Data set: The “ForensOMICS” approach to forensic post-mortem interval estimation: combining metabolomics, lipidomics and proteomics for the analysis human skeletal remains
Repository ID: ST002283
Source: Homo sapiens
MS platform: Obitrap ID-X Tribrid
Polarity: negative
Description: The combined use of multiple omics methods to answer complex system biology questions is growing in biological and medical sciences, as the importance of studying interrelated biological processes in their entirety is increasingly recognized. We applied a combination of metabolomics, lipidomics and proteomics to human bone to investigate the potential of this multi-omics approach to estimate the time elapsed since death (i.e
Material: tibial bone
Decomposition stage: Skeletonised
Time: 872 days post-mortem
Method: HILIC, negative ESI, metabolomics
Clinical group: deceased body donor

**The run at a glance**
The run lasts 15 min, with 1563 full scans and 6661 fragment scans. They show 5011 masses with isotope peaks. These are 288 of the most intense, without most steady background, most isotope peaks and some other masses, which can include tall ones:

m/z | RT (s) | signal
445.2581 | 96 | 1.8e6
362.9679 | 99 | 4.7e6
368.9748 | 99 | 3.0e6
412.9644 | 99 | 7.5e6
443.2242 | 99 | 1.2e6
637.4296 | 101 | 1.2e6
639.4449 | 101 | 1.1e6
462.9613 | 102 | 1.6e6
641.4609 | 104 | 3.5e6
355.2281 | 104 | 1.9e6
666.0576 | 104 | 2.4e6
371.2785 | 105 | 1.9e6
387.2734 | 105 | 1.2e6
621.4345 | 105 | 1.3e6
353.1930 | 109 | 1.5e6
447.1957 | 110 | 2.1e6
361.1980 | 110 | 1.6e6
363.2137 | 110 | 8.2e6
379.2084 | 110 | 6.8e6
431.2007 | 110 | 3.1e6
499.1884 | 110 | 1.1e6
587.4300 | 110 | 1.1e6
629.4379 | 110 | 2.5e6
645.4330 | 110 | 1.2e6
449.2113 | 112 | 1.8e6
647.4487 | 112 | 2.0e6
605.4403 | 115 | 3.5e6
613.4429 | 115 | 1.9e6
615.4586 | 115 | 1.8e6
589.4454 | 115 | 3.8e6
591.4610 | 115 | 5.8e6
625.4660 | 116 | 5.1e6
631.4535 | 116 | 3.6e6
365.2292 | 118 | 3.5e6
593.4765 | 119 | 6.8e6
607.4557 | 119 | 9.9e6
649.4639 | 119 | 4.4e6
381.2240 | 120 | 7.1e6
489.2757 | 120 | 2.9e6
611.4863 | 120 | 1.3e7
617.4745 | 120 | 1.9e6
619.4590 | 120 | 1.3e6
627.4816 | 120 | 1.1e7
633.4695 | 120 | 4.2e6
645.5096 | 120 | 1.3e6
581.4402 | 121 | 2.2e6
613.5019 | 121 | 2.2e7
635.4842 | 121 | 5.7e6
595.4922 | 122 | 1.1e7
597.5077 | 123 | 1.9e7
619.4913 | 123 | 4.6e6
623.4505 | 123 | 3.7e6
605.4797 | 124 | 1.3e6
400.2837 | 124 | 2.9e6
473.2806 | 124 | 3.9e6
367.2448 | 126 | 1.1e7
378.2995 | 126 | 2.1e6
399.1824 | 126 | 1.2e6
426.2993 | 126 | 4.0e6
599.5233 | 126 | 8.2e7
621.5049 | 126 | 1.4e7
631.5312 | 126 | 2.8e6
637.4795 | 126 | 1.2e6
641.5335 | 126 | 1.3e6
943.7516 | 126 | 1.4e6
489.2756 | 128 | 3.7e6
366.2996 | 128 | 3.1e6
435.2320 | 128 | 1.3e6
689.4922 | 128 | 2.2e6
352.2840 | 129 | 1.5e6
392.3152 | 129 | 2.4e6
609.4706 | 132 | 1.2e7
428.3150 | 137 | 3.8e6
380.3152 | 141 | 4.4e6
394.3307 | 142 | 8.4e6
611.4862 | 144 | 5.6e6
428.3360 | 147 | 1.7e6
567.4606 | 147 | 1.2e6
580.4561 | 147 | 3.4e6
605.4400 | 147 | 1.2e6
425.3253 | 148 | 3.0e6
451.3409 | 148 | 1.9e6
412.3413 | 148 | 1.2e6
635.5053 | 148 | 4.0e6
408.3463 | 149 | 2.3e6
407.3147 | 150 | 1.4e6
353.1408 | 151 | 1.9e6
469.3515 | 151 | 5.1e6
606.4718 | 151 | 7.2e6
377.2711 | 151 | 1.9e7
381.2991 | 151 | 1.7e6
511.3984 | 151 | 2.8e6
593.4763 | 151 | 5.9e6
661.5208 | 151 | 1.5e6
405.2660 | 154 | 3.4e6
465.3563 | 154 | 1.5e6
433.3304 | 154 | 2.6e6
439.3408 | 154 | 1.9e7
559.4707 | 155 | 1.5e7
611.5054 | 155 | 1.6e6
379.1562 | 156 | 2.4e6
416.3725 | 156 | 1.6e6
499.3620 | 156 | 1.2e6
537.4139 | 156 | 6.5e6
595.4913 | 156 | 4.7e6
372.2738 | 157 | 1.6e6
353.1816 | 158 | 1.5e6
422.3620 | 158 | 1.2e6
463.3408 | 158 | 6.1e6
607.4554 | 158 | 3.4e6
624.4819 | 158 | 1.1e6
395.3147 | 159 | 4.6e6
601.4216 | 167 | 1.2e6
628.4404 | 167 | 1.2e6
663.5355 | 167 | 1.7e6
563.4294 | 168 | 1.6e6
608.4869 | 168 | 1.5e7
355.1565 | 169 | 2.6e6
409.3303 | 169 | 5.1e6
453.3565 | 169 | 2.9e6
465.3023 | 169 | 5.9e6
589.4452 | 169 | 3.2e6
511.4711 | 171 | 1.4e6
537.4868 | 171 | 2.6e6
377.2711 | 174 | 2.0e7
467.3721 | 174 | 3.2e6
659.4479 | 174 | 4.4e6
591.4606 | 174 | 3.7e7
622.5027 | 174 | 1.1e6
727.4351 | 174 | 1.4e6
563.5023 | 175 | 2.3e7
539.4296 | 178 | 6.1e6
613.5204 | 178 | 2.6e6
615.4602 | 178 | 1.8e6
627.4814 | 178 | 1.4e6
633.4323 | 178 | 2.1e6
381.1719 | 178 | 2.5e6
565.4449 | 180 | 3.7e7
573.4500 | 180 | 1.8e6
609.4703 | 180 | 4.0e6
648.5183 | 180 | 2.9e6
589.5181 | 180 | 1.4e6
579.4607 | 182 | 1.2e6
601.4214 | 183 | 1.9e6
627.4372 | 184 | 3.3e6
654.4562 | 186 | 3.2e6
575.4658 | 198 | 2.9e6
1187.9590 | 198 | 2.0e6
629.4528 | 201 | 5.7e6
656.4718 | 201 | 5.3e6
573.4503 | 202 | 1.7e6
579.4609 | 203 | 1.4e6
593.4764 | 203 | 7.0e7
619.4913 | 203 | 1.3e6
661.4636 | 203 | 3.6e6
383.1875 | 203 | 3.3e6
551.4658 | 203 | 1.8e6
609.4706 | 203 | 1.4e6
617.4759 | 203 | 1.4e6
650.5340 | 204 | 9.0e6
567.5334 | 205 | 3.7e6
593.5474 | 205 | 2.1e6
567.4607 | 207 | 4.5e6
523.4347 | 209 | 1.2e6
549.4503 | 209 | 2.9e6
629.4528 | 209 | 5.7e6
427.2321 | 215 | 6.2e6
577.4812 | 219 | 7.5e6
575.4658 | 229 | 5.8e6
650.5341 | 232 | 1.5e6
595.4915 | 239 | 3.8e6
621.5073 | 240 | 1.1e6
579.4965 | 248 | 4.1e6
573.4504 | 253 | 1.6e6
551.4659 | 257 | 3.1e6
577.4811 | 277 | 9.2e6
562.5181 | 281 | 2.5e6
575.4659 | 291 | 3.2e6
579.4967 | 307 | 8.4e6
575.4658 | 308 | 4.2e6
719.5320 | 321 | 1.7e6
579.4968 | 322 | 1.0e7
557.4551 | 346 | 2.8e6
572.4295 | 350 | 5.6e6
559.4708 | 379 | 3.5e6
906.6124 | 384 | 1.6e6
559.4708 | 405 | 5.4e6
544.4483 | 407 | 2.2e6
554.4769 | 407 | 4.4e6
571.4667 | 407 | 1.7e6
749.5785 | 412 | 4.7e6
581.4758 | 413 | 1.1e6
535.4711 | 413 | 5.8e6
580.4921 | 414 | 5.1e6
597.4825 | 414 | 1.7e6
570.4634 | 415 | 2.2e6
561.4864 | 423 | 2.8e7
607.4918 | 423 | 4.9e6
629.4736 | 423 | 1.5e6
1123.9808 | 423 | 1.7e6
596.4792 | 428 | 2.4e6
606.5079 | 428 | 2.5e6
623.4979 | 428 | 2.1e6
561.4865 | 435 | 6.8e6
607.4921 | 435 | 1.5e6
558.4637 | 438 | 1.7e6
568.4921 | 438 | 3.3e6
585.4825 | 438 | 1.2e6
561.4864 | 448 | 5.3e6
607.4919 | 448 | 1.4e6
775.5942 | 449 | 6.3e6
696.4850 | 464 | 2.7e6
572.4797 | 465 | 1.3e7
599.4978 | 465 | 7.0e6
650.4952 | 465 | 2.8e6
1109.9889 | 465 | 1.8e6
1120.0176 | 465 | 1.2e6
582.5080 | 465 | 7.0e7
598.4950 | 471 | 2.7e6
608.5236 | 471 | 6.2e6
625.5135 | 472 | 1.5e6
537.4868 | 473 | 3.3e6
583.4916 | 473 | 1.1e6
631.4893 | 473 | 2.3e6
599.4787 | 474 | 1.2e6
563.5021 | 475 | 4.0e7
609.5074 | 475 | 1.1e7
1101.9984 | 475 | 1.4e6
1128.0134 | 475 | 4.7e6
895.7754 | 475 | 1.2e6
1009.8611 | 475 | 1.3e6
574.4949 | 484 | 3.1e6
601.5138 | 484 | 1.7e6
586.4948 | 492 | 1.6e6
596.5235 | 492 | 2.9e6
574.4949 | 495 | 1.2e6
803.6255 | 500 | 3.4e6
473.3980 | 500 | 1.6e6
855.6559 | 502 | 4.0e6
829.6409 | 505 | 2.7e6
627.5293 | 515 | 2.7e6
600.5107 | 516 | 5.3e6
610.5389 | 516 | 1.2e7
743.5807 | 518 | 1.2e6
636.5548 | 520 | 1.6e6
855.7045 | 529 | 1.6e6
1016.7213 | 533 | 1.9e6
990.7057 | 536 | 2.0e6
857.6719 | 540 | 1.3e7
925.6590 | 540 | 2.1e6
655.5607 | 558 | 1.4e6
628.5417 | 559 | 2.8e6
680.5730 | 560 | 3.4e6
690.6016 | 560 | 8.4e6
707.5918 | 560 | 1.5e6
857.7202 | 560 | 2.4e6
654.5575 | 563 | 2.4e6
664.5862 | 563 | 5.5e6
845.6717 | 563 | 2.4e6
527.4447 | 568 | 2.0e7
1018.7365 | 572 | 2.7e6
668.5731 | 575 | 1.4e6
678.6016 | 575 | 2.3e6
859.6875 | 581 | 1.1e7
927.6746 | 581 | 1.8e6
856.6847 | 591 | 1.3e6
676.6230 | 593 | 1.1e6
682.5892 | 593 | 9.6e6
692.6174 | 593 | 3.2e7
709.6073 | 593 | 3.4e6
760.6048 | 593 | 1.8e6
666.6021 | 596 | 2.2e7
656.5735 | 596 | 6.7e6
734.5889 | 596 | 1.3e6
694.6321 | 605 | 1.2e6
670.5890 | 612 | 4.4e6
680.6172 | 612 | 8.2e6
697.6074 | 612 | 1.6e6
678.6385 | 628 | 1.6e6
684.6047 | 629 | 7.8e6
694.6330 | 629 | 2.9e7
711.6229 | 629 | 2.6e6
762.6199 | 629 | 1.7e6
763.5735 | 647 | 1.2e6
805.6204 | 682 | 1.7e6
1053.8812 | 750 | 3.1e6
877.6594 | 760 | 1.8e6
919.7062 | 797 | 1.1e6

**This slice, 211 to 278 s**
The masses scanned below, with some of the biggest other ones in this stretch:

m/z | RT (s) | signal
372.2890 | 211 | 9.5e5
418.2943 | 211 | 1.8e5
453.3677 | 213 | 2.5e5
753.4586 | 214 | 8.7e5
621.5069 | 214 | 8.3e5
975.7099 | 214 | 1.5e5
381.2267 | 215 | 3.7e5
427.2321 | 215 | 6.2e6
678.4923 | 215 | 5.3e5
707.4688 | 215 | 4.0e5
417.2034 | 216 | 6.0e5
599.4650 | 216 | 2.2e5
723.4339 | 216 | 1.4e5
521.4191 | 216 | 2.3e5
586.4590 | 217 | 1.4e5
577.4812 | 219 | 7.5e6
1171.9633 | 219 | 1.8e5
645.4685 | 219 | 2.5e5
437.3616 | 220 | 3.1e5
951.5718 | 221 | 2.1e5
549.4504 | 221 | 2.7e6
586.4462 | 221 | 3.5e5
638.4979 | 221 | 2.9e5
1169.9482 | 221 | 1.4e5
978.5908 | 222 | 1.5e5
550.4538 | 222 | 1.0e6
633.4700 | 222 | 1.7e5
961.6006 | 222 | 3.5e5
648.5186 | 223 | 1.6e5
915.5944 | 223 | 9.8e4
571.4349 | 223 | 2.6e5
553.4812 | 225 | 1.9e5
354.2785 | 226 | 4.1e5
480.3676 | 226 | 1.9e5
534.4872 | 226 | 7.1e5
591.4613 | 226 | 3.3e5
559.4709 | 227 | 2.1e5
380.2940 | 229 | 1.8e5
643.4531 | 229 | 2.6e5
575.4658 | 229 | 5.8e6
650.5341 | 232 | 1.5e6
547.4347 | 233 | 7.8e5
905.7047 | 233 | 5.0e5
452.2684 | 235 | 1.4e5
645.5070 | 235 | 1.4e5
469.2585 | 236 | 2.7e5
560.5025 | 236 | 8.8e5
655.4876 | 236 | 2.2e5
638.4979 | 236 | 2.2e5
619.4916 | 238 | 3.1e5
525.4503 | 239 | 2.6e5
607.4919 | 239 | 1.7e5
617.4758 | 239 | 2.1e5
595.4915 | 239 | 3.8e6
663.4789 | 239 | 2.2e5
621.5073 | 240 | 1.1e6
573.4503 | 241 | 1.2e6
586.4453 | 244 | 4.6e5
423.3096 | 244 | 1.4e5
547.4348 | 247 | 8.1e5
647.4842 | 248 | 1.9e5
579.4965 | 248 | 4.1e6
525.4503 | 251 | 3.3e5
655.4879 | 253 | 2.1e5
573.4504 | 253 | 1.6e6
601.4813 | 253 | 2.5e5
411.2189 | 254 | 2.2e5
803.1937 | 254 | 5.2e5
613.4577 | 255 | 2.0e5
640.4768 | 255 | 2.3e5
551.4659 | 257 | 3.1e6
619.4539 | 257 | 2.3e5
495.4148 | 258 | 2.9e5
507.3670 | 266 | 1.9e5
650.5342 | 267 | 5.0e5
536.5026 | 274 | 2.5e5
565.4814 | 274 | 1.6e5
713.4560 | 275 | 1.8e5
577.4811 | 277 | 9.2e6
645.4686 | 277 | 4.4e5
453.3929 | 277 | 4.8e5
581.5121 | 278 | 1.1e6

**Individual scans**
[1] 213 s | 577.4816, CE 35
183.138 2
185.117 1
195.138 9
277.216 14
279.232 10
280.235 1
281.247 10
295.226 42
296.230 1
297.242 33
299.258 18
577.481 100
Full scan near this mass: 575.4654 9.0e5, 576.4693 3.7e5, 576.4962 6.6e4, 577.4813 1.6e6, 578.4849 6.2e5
Ion formula C36H65O5-; adduct and structure open. Estimated probability 0.97. Likely class: Fatty Acyls.
Peaks:
577.481 C36H65O5- precursor
299.258 C18H35O3-
297.242 C18H33O3-
295.226 C18H31O3-
281.247 C18H33O2-
279.232 C18H31O2-
277.216 C18H29O2-
195.138 C12H19O2-
183.138 C11H19O2-

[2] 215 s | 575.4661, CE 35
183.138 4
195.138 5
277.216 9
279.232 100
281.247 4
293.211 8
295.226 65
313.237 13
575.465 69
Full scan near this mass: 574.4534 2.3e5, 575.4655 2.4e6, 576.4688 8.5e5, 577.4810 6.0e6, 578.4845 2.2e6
Ion formula C36H63O5-; adduct and structure open. Estimated probability 1.00. Likely class: Fatty Acyls.
Peaks:
575.465 C36H63O5- precursor
313.237 C18H33O4-
295.226 C18H31O3-
293.211 C18H29O3-
281.247 C18H33O2-
279.232 C18H31O2-
277.216 C18H29O2-
195.138 C12H19O2-

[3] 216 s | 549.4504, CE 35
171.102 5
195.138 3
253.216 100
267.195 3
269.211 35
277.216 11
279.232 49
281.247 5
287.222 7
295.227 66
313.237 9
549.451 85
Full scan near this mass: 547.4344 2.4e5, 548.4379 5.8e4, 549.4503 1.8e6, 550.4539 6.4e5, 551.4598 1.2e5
Ion formula C34H61O5-; adduct and structure open. Estimated probability 1.00. Likely class: Fatty Acyls.
Peaks:
549.451 C34H61O5- precursor
313.237 C18H33O4-
295.227 C18H31O3-
287.222 C16H31O4-
281.247 C18H33O2-
279.232 C18H31O2-
277.216 C18H29O2-
269.211 C16H29O3-
253.216 C16H29O2-
171.102 C9H15O3-

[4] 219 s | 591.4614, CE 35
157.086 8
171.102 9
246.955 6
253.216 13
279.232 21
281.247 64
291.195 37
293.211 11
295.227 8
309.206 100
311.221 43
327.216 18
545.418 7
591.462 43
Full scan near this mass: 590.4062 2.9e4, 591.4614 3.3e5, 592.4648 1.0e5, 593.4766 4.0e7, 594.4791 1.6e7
Ion formula C36H63O6-; adduct and structure open. Estimated probability 0.99. Likely class: Fatty Acyls.
Peaks:
591.462 C36H63O6- precursor
545.418 C34H57O5- (C2H6O lost)
327.216 C18H31O5-
311.221 C18H31O4-
309.206 C18H29O4-
295.227 C18H31O3-
293.211 C18H29O3-
291.195 C18H27O3-
281.247 C18H33O2-
279.232 C18H31O2-
253.216 C16H29O2-
171.102 C9H15O3-
157.086 C8H13O3-

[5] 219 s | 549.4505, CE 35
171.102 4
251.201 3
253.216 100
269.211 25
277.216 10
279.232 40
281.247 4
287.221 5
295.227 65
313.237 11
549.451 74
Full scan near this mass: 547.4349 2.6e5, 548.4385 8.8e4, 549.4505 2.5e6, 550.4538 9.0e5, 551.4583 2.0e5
Ion formula C34H61O5-; adduct and structure open. Estimated probability 1.00. Likely class: Fatty Acyls.
Peaks:
549.451 C34H61O5- precursor
313.237 C18H33O4-
295.227 C18H31O3-
287.221 C16H31O4-
279.232 C18H31O2-
277.216 C18H29O2-
269.211 C16H29O3-
253.216 C16H29O2-
171.102 C9H15O3-

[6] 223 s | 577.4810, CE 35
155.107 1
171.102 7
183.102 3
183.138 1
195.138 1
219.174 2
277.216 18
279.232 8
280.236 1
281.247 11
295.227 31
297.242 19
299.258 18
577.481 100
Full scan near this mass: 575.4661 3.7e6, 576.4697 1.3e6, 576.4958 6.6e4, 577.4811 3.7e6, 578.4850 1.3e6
Ion formula C36H65O5-; adduct and structure open. Estimated probability 0.97. Likely class: Fatty Acyls.
Peaks:
577.481 C36H65O5- precursor
299.258 C18H35O3-
297.242 C18H33O3-
295.227 C18H31O3-
281.247 C18H33O2-
279.232 C18H31O2-
277.216 C18H29O2-
219.174 C15H23O-
195.138 C12H19O2-
183.138 C11H19O2-
183.102 C10H15O3-
171.102 C9H15O3-

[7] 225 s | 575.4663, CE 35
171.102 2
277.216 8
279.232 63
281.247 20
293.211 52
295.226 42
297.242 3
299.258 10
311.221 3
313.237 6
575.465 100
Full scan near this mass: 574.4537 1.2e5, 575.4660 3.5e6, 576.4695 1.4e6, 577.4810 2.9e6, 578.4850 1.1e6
Ion formula C36H63O5-; adduct and structure open. Estimated probability 1.00. Likely class: Fatty Acyls.
Peaks:
575.465 C36H63O5- precursor
313.237 C18H33O4-
311.221 C18H31O4-
299.258 C18H35O3-
297.242 C18H33O3-
295.226 C18H31O3-
293.211 C18H29O3-
281.247 C18H33O2-
279.232 C18H31O2-
277.216 C18H29O2-

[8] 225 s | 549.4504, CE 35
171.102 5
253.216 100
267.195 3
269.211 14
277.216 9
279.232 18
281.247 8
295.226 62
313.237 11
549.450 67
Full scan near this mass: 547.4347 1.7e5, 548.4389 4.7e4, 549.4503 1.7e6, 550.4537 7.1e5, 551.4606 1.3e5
Ion formula C34H61O5-; adduct and structure open. Estimated probability 1.00. Likely class: Fatty Acyls.
Peaks:
549.450 C34H61O5- precursor
313.237 C18H33O4-
295.226 C18H31O3-
281.247 C18H33O2-
279.232 C18H31O2-
277.216 C18H29O2-
269.211 C16H29O3-
253.216 C16H29O2-
171.102 C9H15O3-

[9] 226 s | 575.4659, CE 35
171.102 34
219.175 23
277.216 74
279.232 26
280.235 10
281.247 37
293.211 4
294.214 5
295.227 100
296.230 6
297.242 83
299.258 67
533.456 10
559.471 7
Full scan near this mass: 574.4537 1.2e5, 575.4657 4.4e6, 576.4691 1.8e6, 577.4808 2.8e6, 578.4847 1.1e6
Likely formula C36H64O5 ([M-H]-, ion C36H63O5-). Estimated probability 0.96. Likely class: Fatty Acyls.
Possible structures for C36H64O5 [M-H]- (probability):
CCCCCCC(CC=CCCCCCCCC(=O)O)OC(=O)CCCCCCCC=CCC1OC1CCCCC (in silico), p=0.08
CCCCCCC(O)CC=CCCCCCCCC(=O)OC(C=CC=CCCCCCCCC(=O)O)CCCCC (in silico), p=0.04
other, p=0.88
Peaks:
533.456 C34H61O4- (C2H2O lost)
299.258 C18H35O3-
297.242 C18H33O3-
295.227 C18H31O3-
293.211 C18H29O3-
281.247 C18H33O2-
279.232 C18H31O2-
277.216 C18H29O2-
219.175 C15H23O-
171.102 C9H15O3-

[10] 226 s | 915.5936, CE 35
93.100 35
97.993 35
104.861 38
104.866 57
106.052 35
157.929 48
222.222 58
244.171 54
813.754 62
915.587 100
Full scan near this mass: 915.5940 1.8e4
Tentative composition C56H83O10-. Another ion of the same compound would help confirm this. Much of the strong signal is not assigned to this ion.

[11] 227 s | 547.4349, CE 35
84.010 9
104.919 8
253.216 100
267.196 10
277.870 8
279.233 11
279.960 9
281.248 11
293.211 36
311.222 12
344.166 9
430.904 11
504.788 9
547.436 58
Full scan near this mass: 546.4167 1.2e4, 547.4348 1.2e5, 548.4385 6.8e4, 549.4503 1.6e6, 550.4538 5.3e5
Ion formula C34H59O5-; adduct and structure open. Estimated probability 0.98.
Peaks:
547.436 C34H59O5- precursor
311.222 C18H31O4-
293.211 C18H29O3-
281.248 C18H33O2-
279.233 C18H31O2-
267.196 C16H27O3-
253.216 C16H29O2-

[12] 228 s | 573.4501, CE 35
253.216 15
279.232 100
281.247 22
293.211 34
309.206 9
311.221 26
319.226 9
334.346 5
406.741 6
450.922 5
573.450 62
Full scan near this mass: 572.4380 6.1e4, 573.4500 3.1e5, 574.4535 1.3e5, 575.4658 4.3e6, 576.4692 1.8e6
Ion formula C36H61O5-; adduct and structure open. Estimated probability 1.00. Likely class: Fatty Acyls.
Peaks:
573.450 C36H61O5- precursor
319.226 C20H31O3-
311.221 C18H31O4-
309.206 C18H29O4-
293.211 C18H29O3-
281.247 C18H33O2-
279.232 C18H31O2-
253.216 C16H29O2-

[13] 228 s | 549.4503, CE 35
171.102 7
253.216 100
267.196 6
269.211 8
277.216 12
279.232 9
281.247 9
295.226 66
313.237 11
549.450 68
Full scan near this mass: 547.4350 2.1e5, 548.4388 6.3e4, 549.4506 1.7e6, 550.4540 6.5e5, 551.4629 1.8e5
Ion formula C34H61O5-; adduct and structure open. Estimated probability 1.00. Likely class: Fatty Acyls.
Peaks:
549.450 C34H61O5- precursor
313.237 C18H33O4-
295.226 C18H31O3-
281.247 C18H33O2-
279.232 C18H31O2-
277.216 C18H29O2-
269.211 C16H29O3-
267.196 C16H27O3-
253.216 C16H29O2-
171.102 C9H15O3-

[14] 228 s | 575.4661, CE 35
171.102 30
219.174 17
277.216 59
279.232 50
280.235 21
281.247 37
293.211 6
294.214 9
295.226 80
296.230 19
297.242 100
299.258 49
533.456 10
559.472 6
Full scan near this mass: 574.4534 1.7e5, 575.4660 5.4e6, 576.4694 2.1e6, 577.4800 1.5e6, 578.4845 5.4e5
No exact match. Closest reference: *OC(C=CCC=CCCCCC)CCCCCCC(=O)O with * = one 18:1 acyl chain ([M-H]- 559.4732), shifted by +15.9949 (+O). 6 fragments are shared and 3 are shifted. Ion C36H63O5-, neutral C36H64O5. The scaffold is a hypothesis.
Peaks:
299.258 C18H35O3-
297.242 C18H33O3-
295.226 C18H31O3-
293.211 C18H29O3-
281.247 C18H33O2-
279.232 C18H31O2-
277.216 C18H29O2-

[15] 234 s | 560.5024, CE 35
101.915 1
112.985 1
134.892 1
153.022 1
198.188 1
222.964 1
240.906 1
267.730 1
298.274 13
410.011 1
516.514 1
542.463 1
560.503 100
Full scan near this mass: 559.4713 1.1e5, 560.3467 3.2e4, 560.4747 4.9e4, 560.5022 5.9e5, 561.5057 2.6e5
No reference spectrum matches. Ranked ion formulas (unconfirmed): C36H66NO3- 0.56. If right, neutral C36H67NO3, [M-H]-. Assuming C36H66NO3-: assigned product ions: 516.514 C35H66NO-, 298.274 C18H36NO2-. Losses from the precursor: CO2 to 516.514.

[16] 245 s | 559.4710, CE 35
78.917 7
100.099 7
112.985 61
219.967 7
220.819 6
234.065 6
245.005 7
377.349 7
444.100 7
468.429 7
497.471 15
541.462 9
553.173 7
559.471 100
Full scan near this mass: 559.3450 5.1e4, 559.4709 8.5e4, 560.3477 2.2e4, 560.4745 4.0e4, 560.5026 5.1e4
Tentative composition C36H63O4-. Another ion of the same compound would help confirm this.

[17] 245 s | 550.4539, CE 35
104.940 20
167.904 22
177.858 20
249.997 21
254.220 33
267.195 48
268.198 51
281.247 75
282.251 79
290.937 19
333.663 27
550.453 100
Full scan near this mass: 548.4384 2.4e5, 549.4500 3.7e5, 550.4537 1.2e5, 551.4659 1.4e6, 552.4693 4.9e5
Tentative composition C34H61O5-. What was isolated is the M+1 isotope of that ion.

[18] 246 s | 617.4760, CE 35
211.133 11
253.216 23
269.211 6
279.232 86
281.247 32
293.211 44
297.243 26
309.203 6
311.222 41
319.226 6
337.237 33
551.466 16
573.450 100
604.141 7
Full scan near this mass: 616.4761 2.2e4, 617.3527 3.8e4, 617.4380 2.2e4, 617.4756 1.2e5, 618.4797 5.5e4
Likely formula C36H68O6 ([M+Na-2H]-, ion C36H66NaO6-). Estimated probability 0.82. Likely class: Fatty Acyls. Another ion of the same compound would help confirm this.
Peaks:
211.133 C12H19O3-

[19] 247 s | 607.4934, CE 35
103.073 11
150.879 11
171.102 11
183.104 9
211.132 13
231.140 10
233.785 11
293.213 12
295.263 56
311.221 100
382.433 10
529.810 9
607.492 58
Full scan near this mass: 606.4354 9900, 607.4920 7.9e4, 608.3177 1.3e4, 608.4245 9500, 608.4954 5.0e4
Tentative composition C37H67O6-. Estimated probability 0.54.
Peaks:
607.492 C37H67O6- precursor
311.221 C18H31O4-
295.263 C19H35O2-
293.213 C18H29O3-
231.140 C15H19O2-
211.132 C12H19O3-
171.102 C9H15O3-

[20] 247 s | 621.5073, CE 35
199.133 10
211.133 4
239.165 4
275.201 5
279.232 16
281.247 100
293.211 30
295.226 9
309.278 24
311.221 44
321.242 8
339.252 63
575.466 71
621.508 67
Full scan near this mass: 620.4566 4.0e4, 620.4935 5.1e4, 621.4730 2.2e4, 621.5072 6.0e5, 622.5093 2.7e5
Tentative composition C38H69O6-. Estimated probability 0.79.
Peaks:
621.508 C38H69O6- precursor
575.466 C36H63O5- (C2H6O lost)
339.252 C20H35O4-
321.242 C20H33O3-
311.221 C18H31O4-
309.278 C20H37O2-
295.226 C18H31O3-
293.211 C18H29O3-
281.247 C18H33O2-
279.232 C18H31O2-
275.201 C18H27O2-
239.165 C14H23O3-
211.133 C12H19O3-
199.133 C11H19O3-

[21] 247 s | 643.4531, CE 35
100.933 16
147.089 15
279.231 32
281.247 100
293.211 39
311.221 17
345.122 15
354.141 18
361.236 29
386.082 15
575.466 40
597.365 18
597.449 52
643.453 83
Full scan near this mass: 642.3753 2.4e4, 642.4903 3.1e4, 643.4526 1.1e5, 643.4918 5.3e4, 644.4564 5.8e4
Tentative composition C37H64NaO7-. Another ion of the same compound would help confirm this. Estimated probability 0.66.
Peaks:
643.453 C37H64NaO7- precursor
597.449 C36H62NaO5- (CH2O2 lost)

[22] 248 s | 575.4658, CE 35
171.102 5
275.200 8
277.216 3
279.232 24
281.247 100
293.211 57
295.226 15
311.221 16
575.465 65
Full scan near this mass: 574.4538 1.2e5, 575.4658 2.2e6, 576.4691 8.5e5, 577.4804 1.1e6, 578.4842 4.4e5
Tentative composition C36H63O5-. Estimated probability 0.84. Likely class: Fatty Acyls.
Peaks:
575.465 C36H63O5- precursor
311.221 C18H31O4-
295.226 C18H31O3-
293.211 C18H29O3-
281.247 C18H33O2-
279.232 C18H31O2-
275.200 C18H27O2-
171.102 C9H15O3-

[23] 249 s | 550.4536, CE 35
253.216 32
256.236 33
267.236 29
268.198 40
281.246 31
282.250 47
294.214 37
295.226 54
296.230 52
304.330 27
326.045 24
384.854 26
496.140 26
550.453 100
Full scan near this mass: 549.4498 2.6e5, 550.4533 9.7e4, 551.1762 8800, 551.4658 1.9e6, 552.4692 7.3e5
Tentative composition C34H61O5-. What was isolated is the M+1 isotope of that ion.

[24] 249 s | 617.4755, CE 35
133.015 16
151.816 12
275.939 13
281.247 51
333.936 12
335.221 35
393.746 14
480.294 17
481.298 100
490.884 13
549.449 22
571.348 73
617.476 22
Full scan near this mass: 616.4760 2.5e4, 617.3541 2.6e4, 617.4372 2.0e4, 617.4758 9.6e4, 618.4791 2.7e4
Tentative composition C36H66NaO6-. Another ion of the same compound would help confirm this. Much of the strong signal is not assigned to this ion.

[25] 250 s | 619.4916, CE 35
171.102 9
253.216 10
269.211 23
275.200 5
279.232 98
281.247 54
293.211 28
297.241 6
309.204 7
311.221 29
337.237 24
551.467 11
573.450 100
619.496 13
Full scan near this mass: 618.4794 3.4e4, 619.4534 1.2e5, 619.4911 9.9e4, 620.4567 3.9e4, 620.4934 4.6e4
Tentative composition C38H67O6-. Estimated probability 0.69. The spectrum may be mixed.
Peaks:
619.496 C38H67O6- precursor
573.450 C36H61O5- (C2H6O lost)
551.467 C34H63O5- (C4H4O lost)
337.237 C20H33O4-
311.221 C18H31O4-
309.204 C18H29O4-
297.241 C18H33O3-
293.211 C18H29O3-
281.247 C18H33O2-
279.232 C18H31O2-
275.200 C18H27O2-
269.211 C16H29O3-
253.216 C16H29O2-
171.102 C9H15O3-

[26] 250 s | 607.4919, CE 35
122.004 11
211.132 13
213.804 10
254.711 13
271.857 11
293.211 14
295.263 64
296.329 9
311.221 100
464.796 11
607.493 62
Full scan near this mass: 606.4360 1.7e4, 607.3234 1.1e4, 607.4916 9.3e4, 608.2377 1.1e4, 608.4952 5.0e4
Tentative composition C37H67O6-. Estimated probability 0.54.
Peaks:
607.493 C37H67O6- precursor
311.221 C18H31O4-
295.263 C19H35O2-
293.211 C18H29O3-
211.132 C12H19O3-

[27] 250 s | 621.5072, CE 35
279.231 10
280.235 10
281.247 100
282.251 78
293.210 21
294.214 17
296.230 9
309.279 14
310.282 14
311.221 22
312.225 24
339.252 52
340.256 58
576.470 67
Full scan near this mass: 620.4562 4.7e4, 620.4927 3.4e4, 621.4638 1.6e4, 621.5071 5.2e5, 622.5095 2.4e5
Likely formula C38H70O6 ([M-H]-, ion C38H69O6-). A better scan would help confirm this. Estimated probability 0.73.
Peaks:
339.252 C20H35O4-
311.221 C18H31O4-
309.279 C20H37O2-
293.210 C18H29O3-
281.247 C18H33O2-
279.231 C18H31O2-

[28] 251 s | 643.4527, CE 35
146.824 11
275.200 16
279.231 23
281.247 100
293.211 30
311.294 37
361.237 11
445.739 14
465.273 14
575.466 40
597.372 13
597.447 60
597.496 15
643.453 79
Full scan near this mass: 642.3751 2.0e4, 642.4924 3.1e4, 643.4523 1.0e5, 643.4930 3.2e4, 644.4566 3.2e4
Tentative composition C37H64NaO7-. Another ion of the same compound would help confirm this. Estimated probability 0.62.
Peaks:
643.453 C37H64NaO7- precursor
597.447 C36H62NaO5- (CH2O2 lost)
311.294 C20H39O2-

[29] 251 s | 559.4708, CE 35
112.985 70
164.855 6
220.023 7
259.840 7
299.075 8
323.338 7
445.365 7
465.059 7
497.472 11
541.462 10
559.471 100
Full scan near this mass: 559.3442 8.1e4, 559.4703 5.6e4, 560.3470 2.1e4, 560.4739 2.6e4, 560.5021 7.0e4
Likely formula C36H64O4 ([M-H]-, ion C36H63O4-). The spectrum may be mixed.

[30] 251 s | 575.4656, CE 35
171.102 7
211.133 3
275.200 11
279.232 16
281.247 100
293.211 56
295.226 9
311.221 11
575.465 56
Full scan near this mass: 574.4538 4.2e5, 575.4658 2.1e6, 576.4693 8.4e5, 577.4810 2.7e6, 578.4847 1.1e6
Tentative composition C36H63O5-. Estimated probability 0.84. Likely class: Fatty Acyls.
Peaks:
575.465 C36H63O5- precursor
311.221 C18H31O4-
295.226 C18H31O3-
293.211 C18H29O3-
281.247 C18H33O2-
279.232 C18H31O2-
275.200 C18H27O2-
171.102 C9H15O3-

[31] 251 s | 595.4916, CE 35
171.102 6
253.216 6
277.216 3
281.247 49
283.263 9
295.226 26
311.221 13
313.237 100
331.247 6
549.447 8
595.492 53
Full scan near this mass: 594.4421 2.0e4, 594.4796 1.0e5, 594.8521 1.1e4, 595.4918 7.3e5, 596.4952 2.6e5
Ion formula C36H67O6-; adduct and structure open. Estimated probability 0.95. Likely class: Fatty Acyls.
Peaks:
595.492 C36H67O6- precursor
549.447 C34H61O5- (C2H6O lost)
331.247 C18H35O5-
313.237 C18H33O4-
311.221 C18H31O4-
295.226 C18H31O3-
283.263 C18H35O2-
281.247 C18H33O2-
253.216 C16H29O2-
171.102 C9H15O3-

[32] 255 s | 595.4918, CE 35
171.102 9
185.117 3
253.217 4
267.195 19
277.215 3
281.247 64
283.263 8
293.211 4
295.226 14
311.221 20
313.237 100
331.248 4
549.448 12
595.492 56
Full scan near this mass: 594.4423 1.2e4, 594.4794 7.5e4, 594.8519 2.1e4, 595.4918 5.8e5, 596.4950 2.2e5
Ion formula C36H67O6-; adduct and structure open. Estimated probability 0.95. Likely class: Fatty Acyls.
Peaks:
595.492 C36H67O6- precursor
549.448 C34H61O5- (C2H6O lost)
331.248 C18H35O5-
313.237 C18H33O4-
311.221 C18H31O4-
295.226 C18H31O3-
293.211 C18H29O3-
283.263 C18H35O2-
281.247 C18H33O2-
267.195 C16H27O3-
253.217 C16H29O2-
171.102 C9H15O3-

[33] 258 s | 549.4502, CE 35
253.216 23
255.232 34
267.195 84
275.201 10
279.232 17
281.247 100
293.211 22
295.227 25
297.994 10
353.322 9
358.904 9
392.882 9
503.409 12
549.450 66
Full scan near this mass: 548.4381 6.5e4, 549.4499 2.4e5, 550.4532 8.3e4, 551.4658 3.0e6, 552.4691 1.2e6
Ion formula C34H61O5-; adduct and structure open. Estimated probability 0.97.
Peaks:
549.450 C34H61O5- precursor
503.409 C32H55O4- (C2H6O lost)
295.227 C18H31O3-
293.211 C18H29O3-
281.247 C18H33O2-
279.232 C18H31O2-
275.201 C18H27O2-
267.195 C16H27O3-
255.232 C16H31O2-
253.216 C16H29O2-

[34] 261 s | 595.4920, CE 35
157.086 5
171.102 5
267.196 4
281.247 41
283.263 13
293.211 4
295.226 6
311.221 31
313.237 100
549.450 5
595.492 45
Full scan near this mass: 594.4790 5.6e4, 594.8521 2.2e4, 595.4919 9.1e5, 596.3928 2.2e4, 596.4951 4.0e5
Ion formula C36H67O6-; adduct and structure open. Estimated probability 0.95. Likely class: Fatty Acyls.
Peaks:
595.492 C36H67O6- precursor
549.450 C34H61O5- (C2H6O lost)
313.237 C18H33O4-
311.221 C18H31O4-
295.226 C18H31O3-
293.211 C18H29O3-
283.263 C18H35O2-
281.247 C18H33O2-
171.102 C9H15O3-
157.086 C8H13O3-

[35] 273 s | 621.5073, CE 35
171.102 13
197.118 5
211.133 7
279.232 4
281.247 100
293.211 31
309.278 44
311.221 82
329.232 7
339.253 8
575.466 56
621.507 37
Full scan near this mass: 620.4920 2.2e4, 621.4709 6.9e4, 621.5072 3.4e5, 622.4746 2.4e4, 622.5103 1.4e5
Tentative composition C38H69O6-. Estimated probability 0.55.
Peaks:
621.507 C38H69O6- precursor
575.466 C36H63O5- (C2H6O lost)
339.253 C20H35O4-
329.232 C18H33O5-
311.221 C18H31O4-
309.278 C20H37O2-
293.211 C18H29O3-
281.247 C18H33O2-
211.133 C12H19O3-
197.118 C11H17O3-
171.102 C9H15O3-

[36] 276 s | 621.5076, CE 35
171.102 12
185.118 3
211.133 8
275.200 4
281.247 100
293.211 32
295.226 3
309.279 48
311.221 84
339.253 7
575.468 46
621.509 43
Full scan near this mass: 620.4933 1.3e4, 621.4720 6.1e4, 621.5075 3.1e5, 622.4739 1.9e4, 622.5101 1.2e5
Tentative composition C38H69O6-. Estimated probability 0.55.
Peaks:
621.509 C38H69O6- precursor
575.468 C36H63O5- (C2H6O lost)
339.253 C20H35O4-
311.221 C18H31O4-
309.279 C20H37O2-
293.211 C18H29O3-
281.247 C18H33O2-
211.133 C12H19O3-
171.102 C9H15O3-

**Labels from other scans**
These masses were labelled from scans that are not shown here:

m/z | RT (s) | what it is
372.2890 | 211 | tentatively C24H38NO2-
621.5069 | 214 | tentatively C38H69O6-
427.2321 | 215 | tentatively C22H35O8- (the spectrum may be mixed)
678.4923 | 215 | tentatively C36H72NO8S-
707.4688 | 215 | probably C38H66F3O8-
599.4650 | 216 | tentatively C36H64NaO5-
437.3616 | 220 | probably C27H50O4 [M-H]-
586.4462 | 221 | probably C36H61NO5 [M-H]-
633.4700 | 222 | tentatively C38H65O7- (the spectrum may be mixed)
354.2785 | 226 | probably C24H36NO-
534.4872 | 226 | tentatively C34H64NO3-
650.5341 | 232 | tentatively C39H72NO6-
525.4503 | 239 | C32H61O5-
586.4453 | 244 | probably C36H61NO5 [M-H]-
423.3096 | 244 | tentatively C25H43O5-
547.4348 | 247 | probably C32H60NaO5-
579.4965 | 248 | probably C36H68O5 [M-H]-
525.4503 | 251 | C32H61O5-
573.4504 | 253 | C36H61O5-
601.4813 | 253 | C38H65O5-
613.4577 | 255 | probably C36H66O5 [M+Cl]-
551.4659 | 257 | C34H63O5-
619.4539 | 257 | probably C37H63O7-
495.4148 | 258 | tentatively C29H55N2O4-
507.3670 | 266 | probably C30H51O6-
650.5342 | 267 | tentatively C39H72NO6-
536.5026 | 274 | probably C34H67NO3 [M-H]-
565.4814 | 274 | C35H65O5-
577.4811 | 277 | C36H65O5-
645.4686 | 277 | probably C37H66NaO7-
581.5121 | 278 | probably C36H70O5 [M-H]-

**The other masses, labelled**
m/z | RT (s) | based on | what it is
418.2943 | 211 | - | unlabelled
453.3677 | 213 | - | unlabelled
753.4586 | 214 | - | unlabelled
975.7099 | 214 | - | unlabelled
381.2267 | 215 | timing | probably [M-H]- of the molecule that gives 427.2321 (tentatively C21H34O6)
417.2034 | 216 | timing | probably [M+Cl]- of the molecule that gives 427.2321 (tentatively C21H34O6)
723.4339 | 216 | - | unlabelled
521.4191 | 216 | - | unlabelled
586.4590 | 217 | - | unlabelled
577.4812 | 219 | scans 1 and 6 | C36H65O5-
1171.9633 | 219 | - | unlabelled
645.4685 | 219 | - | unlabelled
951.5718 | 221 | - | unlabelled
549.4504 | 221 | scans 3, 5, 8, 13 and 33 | C34H61O5-
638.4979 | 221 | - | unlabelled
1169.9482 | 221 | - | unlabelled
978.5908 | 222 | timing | probably [M+NO3]- of the molecule that gives 915.5944 (tentatively C56H84O10)
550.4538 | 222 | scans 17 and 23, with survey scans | probably an isotope peak of 549.4504
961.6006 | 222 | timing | probably [M+HCOO]- of the molecule that gives 915.5944 (tentatively C56H84O10)
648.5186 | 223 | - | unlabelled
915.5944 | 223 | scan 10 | tentatively C56H83O10- (the spectrum may be mixed), which with 961.6006 and 978.5908 fits [M-H]- of C56H84O10
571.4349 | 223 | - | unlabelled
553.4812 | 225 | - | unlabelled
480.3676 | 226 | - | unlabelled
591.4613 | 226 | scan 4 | C36H63O6-
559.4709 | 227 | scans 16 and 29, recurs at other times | probably C36H64O4 [M-H]- (the spectrum may be mixed) (perhaps background, or a peak's tail)
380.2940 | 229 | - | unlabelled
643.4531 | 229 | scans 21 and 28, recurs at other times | tentatively C37H64NaO7- (perhaps background, or a peak's tail)
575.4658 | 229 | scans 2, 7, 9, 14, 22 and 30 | probably C36H64O5 [M-H]-
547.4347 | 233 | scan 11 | C34H59O5-
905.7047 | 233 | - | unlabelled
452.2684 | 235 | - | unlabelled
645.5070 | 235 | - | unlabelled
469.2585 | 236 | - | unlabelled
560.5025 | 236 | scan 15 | unlabelled
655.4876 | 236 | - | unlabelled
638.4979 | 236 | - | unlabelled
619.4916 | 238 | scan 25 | tentatively C38H67O6- (the spectrum may be mixed)
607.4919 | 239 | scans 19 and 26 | tentatively C37H67O6-
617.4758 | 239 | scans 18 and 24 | probably C36H68O6 [M+Na-2H]-
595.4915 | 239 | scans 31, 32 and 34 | C36H67O6-
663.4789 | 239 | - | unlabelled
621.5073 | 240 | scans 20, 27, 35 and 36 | probably C38H70O6 [M-H]-
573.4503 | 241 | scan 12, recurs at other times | C36H61O5- (perhaps background, or a peak's tail)
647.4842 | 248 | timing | probably [M-H+HCOONa]- of the molecule that gives 579.4965 (C36H68O5)
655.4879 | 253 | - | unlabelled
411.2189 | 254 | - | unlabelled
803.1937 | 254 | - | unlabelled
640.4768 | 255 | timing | probably [M+NO3]- of the molecule that gives 613.4577 (C36H66O5)
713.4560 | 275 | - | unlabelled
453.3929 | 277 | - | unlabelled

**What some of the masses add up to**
- At 215 s, 3 masses probably come from one molecule, C21H34O6: 427.2321 [M+HCOO]-, 381.2267 [M-H]- and 417.2034 [M+Cl]-.
- At 223 s, 3 masses probably come from one molecule, C56H84O10: 915.5944 [M-H]-, 961.6006 [M+HCOO]- and 978.5908 [M+NO3]-.
- At 248 s, 2 masses probably come from one molecule, C36H68O5: 579.4965 [M-H]- and 647.4842 [M-H+HCOONa]-.
- At 255 s, 2 masses probably come from one molecule, C36H66O5: 613.4577 [M+Cl]- and 640.4768 [M+NO3]-.